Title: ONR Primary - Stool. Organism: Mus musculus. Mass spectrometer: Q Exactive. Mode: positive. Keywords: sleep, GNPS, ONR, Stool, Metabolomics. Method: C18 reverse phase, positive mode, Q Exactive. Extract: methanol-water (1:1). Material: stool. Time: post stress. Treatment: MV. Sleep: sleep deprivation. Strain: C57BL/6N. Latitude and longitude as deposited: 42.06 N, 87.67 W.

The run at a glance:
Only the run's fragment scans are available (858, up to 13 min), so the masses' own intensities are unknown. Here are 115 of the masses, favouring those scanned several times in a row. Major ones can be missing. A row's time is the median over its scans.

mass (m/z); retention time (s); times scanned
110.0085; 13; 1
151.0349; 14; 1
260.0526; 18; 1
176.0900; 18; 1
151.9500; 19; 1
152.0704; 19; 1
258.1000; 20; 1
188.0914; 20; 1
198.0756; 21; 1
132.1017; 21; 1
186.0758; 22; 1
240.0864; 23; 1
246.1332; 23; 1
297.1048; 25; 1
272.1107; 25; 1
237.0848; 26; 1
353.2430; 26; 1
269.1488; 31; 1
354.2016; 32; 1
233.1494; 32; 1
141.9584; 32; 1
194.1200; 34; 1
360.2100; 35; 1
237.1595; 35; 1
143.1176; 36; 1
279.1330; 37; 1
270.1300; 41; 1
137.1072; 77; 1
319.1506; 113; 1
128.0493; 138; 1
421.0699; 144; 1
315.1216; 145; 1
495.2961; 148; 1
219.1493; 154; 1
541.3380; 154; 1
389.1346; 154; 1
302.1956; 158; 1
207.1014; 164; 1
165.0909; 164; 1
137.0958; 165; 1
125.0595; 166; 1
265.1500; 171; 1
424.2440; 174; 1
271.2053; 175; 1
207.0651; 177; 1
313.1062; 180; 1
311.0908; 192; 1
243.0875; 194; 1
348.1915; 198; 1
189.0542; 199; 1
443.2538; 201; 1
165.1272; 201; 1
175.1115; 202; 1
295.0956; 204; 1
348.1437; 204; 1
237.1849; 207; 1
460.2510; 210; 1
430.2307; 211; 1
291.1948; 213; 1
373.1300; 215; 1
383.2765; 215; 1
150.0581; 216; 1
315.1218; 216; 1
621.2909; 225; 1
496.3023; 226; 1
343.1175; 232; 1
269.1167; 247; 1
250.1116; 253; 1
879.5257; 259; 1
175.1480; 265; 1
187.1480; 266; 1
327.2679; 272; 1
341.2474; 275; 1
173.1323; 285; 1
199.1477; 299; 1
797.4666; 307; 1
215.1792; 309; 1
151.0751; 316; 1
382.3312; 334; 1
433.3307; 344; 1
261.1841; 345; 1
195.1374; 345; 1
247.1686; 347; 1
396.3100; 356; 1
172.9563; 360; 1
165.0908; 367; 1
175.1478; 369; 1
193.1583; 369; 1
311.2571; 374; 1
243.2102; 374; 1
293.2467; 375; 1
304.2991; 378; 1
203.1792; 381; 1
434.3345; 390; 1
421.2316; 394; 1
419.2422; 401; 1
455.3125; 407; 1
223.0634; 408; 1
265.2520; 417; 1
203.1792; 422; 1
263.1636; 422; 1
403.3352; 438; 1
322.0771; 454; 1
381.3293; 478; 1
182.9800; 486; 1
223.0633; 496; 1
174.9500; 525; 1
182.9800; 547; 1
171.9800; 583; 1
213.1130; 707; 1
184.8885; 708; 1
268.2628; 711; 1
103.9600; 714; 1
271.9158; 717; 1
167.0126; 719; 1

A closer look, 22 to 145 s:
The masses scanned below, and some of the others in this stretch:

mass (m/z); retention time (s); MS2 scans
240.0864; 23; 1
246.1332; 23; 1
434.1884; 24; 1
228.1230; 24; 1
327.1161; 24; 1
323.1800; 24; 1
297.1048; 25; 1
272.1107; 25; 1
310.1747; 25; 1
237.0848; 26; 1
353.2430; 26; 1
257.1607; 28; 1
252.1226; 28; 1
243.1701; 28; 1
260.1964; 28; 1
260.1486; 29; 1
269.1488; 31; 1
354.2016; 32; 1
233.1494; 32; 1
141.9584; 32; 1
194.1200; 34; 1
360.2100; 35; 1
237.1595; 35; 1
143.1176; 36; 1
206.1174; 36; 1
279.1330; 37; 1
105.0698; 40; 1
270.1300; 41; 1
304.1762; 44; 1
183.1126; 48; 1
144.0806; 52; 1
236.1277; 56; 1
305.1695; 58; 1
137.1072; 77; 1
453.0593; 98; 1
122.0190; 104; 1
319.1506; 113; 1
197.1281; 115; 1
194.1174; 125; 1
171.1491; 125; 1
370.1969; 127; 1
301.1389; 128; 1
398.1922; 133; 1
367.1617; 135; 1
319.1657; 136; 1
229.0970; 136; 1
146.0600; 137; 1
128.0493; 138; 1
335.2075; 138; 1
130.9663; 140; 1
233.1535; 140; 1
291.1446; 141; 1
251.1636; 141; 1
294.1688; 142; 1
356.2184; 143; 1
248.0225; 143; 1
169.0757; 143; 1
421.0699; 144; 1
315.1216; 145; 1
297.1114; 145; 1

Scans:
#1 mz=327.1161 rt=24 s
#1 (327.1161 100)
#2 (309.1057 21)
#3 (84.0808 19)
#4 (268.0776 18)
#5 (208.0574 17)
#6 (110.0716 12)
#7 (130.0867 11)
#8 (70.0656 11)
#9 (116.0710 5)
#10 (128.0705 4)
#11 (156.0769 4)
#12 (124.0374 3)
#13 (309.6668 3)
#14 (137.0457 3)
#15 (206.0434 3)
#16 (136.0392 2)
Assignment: Neutral losses: H2O to 309.1057, C8H13NO5 to 124.0374. Low-mass fragments fit 137.0457 C5H5N4O+, 130.0867 C6H12NO2+, 128.0705 C6H10NO2+, 116.0710 C5H10NO2+, 84.0808 C5H10N+, 70.0656 C4H8N+. Commonly read as 84.0808 (lysine or pipecolate immonium), 70.0656 (proline immonium), though other structures fit. No formula scored well. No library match.

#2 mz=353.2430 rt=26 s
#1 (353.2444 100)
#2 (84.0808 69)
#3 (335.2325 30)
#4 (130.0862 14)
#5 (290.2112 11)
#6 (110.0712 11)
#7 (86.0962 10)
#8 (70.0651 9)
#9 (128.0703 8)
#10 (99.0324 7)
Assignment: The ion is C19H33N2O4+. (p = 0.99).
Peak assignments:
m/z 70.0651 C4H8N+
m/z 84.0808 C5H10N+
m/z 86.0962 C5H12N+
m/z 128.0703 C6H10NO2+
m/z 130.0862 C6H12NO2+
m/z 290.2112 C18H28NO2+ loss of CH5NO2
m/z 335.2325 C19H31N2O3+ loss of H2O
m/z 353.2444 C19H33N2O4+ (precursor)
Candidates for C19H32N2O4 [M+H]+, with the chance of each:
CC(C)CC(=NCCCCC(N)C(=O)O)C1=C(O)CC(C)(C)CC1=O 0.35
none of these 0.65

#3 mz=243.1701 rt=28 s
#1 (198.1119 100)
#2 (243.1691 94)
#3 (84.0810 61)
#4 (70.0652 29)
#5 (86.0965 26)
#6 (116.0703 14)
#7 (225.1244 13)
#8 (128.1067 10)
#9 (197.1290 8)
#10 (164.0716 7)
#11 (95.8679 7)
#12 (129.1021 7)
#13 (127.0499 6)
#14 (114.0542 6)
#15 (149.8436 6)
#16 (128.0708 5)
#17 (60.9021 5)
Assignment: Likely formula C12H22N2O3 ([M+H]+, ion C12H23N2O3+). (p = 0.92).
Peak assignments:
m/z 70.0652 C4H8N+ loss of C8H15NO3
m/z 84.0810 C5H10N+ loss of C7H13NO3
m/z 86.0965 C5H12N+ loss of C7H11NO3
m/z 114.0542 C5H8NO2+ loss of C7H15NO
m/z 116.0703 C5H10NO2+ loss of C7H13NO
m/z 127.0499 C5H7N2O2+ loss of C7H16O
m/z 128.0708 C6H10NO2+ loss of C6H13NO
m/z 128.1067 C7H14NO+ loss of C5H9NO2
m/z 129.1021 C6H13N2O+ loss of C6H10O2
m/z 197.1290 C10H17N2O2+ loss of C2H6O
m/z 198.1119 C10H16NO3+ loss of C2H7N
m/z 243.1691 C12H23N2O3+ (precursor)
Candidates for C12H22N2O3 [M+H]+, with the chance of each:
CN(C)CCCCC(=O)N1CCCC1C(=O)O (in silico) 0.19
1-(7-aminoheptanoyl)pyrrolidine-2-carboxylic acid, NCCCCCCC(=O)N1CCCC1C(=O)O 0.08
none of these 0.73

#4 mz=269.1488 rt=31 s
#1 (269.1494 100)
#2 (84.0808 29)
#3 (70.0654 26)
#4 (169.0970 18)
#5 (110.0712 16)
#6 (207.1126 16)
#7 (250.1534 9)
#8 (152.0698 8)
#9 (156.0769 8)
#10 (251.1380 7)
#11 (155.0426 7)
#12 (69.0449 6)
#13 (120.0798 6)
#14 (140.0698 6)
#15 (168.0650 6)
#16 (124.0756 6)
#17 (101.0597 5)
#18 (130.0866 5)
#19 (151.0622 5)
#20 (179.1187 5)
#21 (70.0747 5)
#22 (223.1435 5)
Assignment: Tentative composition C13H21N2O4+. (p = 0.70).
Peak assignments:
m/z 69.0449 C3H5N2+
m/z 70.0654 C4H8N+ loss of C9H13NO4
m/z 84.0808 C5H10N+ loss of C8H11NO4
m/z 101.0597 C5H9O2+ loss of C8H12N2O2
m/z 120.0798 C8H10N+ loss of C5H11NO4
m/z 124.0756 C7H10NO+ loss of C6H11NO3
m/z 130.0866 C6H12NO2+ loss of C7H9NO2
m/z 140.0698 C7H10NO2+ loss of C6H11NO2
m/z 151.0622 C8H9NO2+•
m/z 152.0698 C8H10NO2+ loss of C5H11NO2
m/z 168.0650 C8H10NO3+ loss of C5H11NO
m/z 169.0970 C8H13N2O2+ loss of C5H8O2
m/z 207.1126 C11H15N2O2+ loss of C2H6O2
m/z 223.1435 C12H19N2O2+ loss of CH2O2
m/z 251.1380 C13H19N2O3+ loss of H2O
m/z 269.1494 C13H21N2O4+ (precursor)
Candidates for C13H20N2O4 [M+H]+, with the chance of each:
Cc1ncc(CO)c(CNC(C(=O)O)C(C)C)c1O 0.20
none of these 0.80

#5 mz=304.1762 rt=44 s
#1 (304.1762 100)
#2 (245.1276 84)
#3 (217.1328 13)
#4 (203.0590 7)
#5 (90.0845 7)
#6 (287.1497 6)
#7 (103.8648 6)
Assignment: Likely formula C15H21N5O2 ([M+H]+, ion C15H22N5O2+). (p = 0.97).
Peak assignments:
m/z 217.1328 C13H17N2O+ loss of C2H5N3O
m/z 245.1276 C14H17N2O2+ loss of CH5N3
m/z 287.1497 C15H19N4O2+ loss of NH3
m/z 304.1762 C15H22N5O2+ (precursor)
Candidates for C15H21N5O2 [M+H]+, with the chance of each:
N=C(N)NCCCC1NC(=O)C(Cc2ccccc2)NC1=O 0.41
none of these 0.59

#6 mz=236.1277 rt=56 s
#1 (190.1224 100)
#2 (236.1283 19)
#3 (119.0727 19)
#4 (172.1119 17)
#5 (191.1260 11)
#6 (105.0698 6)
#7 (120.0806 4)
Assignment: Likely formula C13H17NO3 ([M+H]+, ion C13H18NO3+). (p = 0.97).
Peak assignments:
m/z 105.0698 C8H9+ loss of C5H9NO3
m/z 119.0727 C8H9N+•
m/z 120.0806 C8H10N+ loss of C5H8O3
m/z 172.1119 C12H14N+ loss of CH2O2 + H2O
m/z 190.1224 C12H16NO+ loss of CH2O2
m/z 236.1283 C13H18NO3+ (precursor)
Candidates for C13H17NO3 [M+H]+, with the chance of each:
CC(=O)C(C)NC(Cc1ccccc1)C(=O)O (in silico) 0.19
none of these 0.81

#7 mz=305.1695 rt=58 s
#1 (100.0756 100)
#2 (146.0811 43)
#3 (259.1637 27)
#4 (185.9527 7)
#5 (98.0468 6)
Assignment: Likely formula C13H24N2O6 ([M+H]+, ion C13H25N2O6+). (p = 0.83).
Peak assignments:
m/z 100.0756 C5H10NO+
m/z 146.0811 C6H12NO3+ loss of C7H13NO3

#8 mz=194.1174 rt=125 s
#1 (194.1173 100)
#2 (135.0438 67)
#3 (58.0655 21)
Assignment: [M]+ of C11H16NO2; a weak lead is (4-carboxyphenyl)methyl-trimethylazanium, C[N+](C)(C)Cc1ccc(C(=O)O)cc1 or something close to it. (p = 0.52).
Peak assignments:
m/z 58.0655 C3H8N+ loss of C8H8O2
m/z 135.0438 C8H7O2+ loss of C3H9N
m/z 194.1173 C11H16NO2+ (precursor)
Candidates for C11H16NO2 [M]+, with the chance of each:
(4-carboxyphenyl)methyl-trimethylazanium, C[N+](C)(C)Cc1ccc(C(=O)O)cc1 0.50
(3-carboxyphenyl)methyl-trimethylazanium, C[N+](C)(C)Cc1cccc(C(=O)O)c1 0.06
none of these 0.44

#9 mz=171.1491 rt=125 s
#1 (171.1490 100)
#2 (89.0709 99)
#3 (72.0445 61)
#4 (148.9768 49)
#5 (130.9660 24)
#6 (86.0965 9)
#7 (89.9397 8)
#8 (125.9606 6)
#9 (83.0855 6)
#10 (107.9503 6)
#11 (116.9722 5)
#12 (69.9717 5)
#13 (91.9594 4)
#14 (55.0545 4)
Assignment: [M+H]+ of C9H18N2O; best candidate, uncertain: 3-Cyclohexyl-1,1-dimethylurea, CN(C)C(=O)NC1CCCCC1. (p = 0.59).
Peak assignments:
m/z 55.0545 C4H7+ loss of C5H12N2O
m/z 72.0445 C3H6NO+ loss of C6H13N
m/z 83.0855 C6H11+ loss of C3H8N2O
m/z 86.0965 C5H12N+ loss of C4H7NO
m/z 89.0709 C3H9N2O+ loss of C6H10
m/z 171.1490 C9H19N2O+ (precursor)
Candidates for C9H18N2O [M+H]+, with the chance of each:
3-Cyclohexyl-1,1-dimethylurea, CN(C)C(=O)NC1CCCCC1 0.59
none of these 0.41

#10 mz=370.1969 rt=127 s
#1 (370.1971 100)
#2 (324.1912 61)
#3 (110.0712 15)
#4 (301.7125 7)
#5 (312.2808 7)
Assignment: Likely formula C17H27N3O6 ([M+H]+, ion C17H28N3O6+). A better scan would help confirm this. (p = 0.82).
Peak assignments:
m/z 110.0712 C5H8N3+
m/z 324.1912 C16H26N3O4+ loss of CH2O2
m/z 370.1971 C17H28N3O6+ (precursor)
Candidates for C17H27N3O6 [M+H]+, with the chance of each:
O=C(O)CCCCCCCCC(O)C(=O)NC(Cc1cnc[nH]1)C(=O)O (in silico) 0.07
O=C(O)CCCCCCCC(O)CC(=O)NC(Cc1cnc[nH]1)C(=O)O (in silico) 0.04
none of these 0.89

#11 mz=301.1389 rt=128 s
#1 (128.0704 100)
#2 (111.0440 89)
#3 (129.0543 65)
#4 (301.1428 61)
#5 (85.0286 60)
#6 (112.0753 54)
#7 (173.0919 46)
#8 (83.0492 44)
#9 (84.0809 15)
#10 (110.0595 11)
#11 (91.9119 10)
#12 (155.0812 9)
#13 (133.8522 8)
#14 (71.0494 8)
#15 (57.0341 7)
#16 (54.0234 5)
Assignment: Formula candidates: C13H21N2O6+ 0.81. Top candidate: [M+H]+ of C13H20N2O6. Under C13H21N2O6+: peaks explained: 173.0919 C7H13N2O3+, 155.0812 C7H11N2O2+, 129.0543 C6H9O3+, 128.0704 C6H10NO2+, 112.0753 C6H10NO+, 111.0440 C6H7O2+, 110.0595 C6H8NO+, 85.0286 C4H5O2+, 84.0809 C5H10N+, 83.0492 C5H7O+, 71.0494 C4H7O+, 57.0341 C3H5O+. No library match.

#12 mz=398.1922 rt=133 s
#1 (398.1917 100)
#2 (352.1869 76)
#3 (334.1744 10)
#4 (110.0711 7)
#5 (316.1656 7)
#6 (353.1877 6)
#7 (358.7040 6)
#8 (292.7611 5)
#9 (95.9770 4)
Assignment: A weak lead: LPC 8:1;O, C16H32NO8P, [M+H]+. A better scan would help confirm this. (p = 0.51).
Peak assignments:
m/z 316.1656 C15H27NO4P+
m/z 352.1869 C15H31NO6P+ loss of CH2O2
m/z 398.1917 C16H33NO8P+ (precursor)

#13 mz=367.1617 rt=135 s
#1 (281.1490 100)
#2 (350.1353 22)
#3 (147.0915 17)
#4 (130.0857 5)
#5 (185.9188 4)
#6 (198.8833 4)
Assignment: Tentative composition C16H23N4O6+. A better scan would help confirm this. (p = 0.76).
Peak assignments:
m/z 130.0857 C6H12NO2+
m/z 147.0915 C9H11N2+
m/z 281.1490 C14H21N2O4+ loss of C2H2N2O2
m/z 350.1353 C16H20N3O6+ loss of NH3

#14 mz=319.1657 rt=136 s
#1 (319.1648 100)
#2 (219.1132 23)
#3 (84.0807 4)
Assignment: Tentative composition C17H23N2O4+. This ion alone may not settle the call. (p = 0.52).
Peak assignments:
m/z 84.0807 C5H10N+
m/z 219.1132 C12H15N2O2+ loss of C5H8O2
m/z 319.1648 C17H23N2O4+ (precursor)

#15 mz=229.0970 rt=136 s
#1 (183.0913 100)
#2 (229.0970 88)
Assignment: Likely formula C13H12N2O2 ([M+H]+, ion C13H13N2O2+). A better scan would help confirm this. (p = 0.84).
Peak assignments:
m/z 183.0913 C12H11N2+ loss of CH2O2
m/z 229.0970 C13H13N2O2+ (precursor)

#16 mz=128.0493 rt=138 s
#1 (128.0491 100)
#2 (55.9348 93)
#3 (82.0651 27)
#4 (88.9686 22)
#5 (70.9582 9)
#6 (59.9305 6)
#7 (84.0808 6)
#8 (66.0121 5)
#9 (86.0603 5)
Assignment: The ion is C9H6N+. This ion alone may not settle the call. Some main peaks are unassigned, so the spectrum may be mixed.

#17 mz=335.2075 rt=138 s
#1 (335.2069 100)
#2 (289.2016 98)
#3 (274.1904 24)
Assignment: Neutral losses: CH2O2 to 289.2016. Formula candidates: C17H27N4O3+ 0.84. Top candidate: [M+H]+ of C17H26N4O3. Under C17H27N4O3+: assigned ions: 289.2016 C16H25N4O+, 274.1904 C16H24N3O+. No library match.

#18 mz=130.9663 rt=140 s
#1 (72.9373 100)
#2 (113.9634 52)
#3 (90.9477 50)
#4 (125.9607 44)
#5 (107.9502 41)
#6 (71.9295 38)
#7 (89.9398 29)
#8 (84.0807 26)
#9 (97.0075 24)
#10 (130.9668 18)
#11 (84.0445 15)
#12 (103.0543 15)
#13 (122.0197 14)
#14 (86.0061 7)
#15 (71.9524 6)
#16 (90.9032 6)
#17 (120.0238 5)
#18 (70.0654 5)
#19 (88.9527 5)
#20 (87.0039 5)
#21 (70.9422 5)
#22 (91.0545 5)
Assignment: Likely inorganic or metal-containing ion. (p = 0.80)

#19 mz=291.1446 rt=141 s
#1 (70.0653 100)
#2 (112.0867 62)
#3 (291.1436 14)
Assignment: Formula candidates: C14H19N4O3+ 0.74. Top candidate: [M+H]+ of C14H18N4O3. Under C14H19N4O3+: fragment formulas: 112.0867 C5H10N3+, 70.0653 C4H8N+. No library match.

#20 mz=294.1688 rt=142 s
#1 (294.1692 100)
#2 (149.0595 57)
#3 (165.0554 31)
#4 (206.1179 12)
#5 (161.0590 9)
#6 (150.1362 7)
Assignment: Tentative composition C16H24NO4+. (p = 0.65).
Peak assignments:
m/z 149.0595 C9H9O2+ loss of C7H15NO2
m/z 161.0590 C10H9O2+ loss of C6H15NO2
m/z 165.0554 C9H9O3+ loss of C7H15NO
m/z 206.1179 C12H16NO2+ loss of C4H8O2
m/z 294.1692 C16H24NO4+ (precursor)

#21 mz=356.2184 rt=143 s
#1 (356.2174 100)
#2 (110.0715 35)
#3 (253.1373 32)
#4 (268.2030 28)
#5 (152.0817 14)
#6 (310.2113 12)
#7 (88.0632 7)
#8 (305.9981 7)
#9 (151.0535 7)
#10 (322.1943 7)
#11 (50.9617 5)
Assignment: [M+H]+ of C17H29N3O5; best candidate, uncertain: N(alpha)-acetyl-N(tele)-(1,4-dihydroxynonan-3-yl)-histidine, CCCCCC(O)C(CCO)n1cnc(CC(NC(C)=O)C(=O)O)c1. A better scan would help confirm this. (p = 0.69).
Peak assignments:
m/z 110.0715 C5H8N3+
m/z 151.0535 C12H7+
m/z 152.0817 C7H10N3O+
m/z 310.2113 C16H28N3O3+ loss of CH2O2
m/z 356.2174 C17H30N3O5+ (precursor)
Candidates for C17H29N3O5 [M+H]+, with the chance of each:
N(alpha)-acetyl-N(tele)-(1,4-dihydroxynonan-3-yl)-histidine, CCCCCC(O)C(CCO)n1cnc(CC(NC(C)=O)C(=O)O)c1 0.69
none of these 0.31

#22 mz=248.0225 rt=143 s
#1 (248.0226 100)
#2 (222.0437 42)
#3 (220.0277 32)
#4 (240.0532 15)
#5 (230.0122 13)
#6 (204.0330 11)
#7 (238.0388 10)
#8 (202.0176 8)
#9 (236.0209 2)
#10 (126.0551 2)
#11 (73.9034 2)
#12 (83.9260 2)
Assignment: Probably not a sample metabolite as such: calcium adduct ion, CaC10H10NO4+. (p = 0.82)

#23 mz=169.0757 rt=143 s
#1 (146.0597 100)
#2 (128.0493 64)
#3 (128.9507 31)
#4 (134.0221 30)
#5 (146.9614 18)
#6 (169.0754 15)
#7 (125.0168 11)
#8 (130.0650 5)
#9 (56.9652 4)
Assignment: Probably not a sample metabolite as such: calcium adduct ion, CaC5H13N4+. (p = 0.74)

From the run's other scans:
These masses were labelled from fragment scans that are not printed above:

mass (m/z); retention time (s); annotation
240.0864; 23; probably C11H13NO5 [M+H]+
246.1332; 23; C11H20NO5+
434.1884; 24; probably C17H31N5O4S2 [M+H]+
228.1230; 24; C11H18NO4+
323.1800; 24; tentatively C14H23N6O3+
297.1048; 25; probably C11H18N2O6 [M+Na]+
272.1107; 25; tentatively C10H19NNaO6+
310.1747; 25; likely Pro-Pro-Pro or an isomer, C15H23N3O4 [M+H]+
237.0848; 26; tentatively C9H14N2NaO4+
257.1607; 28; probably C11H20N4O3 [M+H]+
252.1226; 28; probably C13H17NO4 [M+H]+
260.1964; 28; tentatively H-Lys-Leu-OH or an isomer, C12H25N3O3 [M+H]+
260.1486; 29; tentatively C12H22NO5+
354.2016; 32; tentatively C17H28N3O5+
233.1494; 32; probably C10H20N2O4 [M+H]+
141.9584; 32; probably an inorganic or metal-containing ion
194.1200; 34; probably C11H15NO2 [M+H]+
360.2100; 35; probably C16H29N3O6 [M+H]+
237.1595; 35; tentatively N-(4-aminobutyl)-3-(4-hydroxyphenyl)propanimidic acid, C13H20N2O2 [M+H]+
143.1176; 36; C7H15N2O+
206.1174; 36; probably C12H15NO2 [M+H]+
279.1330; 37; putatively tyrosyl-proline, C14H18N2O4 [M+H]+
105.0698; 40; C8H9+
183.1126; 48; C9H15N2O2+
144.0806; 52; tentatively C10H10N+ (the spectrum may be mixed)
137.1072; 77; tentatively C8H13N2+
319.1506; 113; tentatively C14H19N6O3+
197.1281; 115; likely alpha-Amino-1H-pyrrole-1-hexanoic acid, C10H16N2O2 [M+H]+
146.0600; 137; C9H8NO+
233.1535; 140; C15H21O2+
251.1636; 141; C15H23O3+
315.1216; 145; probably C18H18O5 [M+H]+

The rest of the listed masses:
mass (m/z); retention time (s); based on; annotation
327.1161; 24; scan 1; no label
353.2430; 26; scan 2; C19H33N2O4+
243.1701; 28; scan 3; probably C12H22N2O3 [M+H]+
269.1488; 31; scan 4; tentatively C13H21N2O4+
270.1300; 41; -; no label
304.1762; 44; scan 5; probably C15H21N5O2 [M+H]+
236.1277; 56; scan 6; probably C13H17NO3 [M+H]+
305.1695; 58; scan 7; probably C13H24N2O6 [M+H]+
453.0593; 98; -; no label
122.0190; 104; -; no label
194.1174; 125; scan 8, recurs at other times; tentatively (4-carboxyphenyl)methyl-trimethylazanium or an isomer, C11H16NO2 [M]+, usually a lab contaminant (perhaps background, or a peak's tail)
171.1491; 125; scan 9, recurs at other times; tentatively 3-Cyclohexyl-1,1-dimethylurea, C9H18N2O [M+H]+ (perhaps background, or a peak's tail)
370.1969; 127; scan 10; probably C17H27N3O6 [M+H]+
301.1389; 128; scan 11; no label
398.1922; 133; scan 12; tentatively LPC 8:1;O, C16H32NO8P [M+H]+
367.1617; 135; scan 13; tentatively C16H23N4O6+
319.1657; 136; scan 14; tentatively C17H23N2O4+
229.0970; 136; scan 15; probably C13H12N2O2 [M+H]+
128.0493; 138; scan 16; probably C9H6N+ (the spectrum may be mixed)
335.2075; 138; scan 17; no label
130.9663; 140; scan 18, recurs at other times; probably an inorganic or metal-containing ion (perhaps background, or a peak's tail)
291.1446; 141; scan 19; no label
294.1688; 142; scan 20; tentatively C16H24NO4+
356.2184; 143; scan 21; tentatively N(alpha)-acetyl-N(tele)-(1,4-dihydroxynonan-3-yl)-histidine, C17H29N3O5 [M+H]+
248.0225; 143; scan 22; probably a calcium adduct ion
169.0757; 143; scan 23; probably a calcium adduct ion
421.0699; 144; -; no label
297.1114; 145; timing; probably [M+H-H2O]+ of the molecule that gives 315.1216 (C18H18O5)

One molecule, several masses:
- At 145 s, 2 masses probably come from one molecule, C18H18O5: 315.1216 [M+H]+ and 297.1114 [M+H-H2O]+.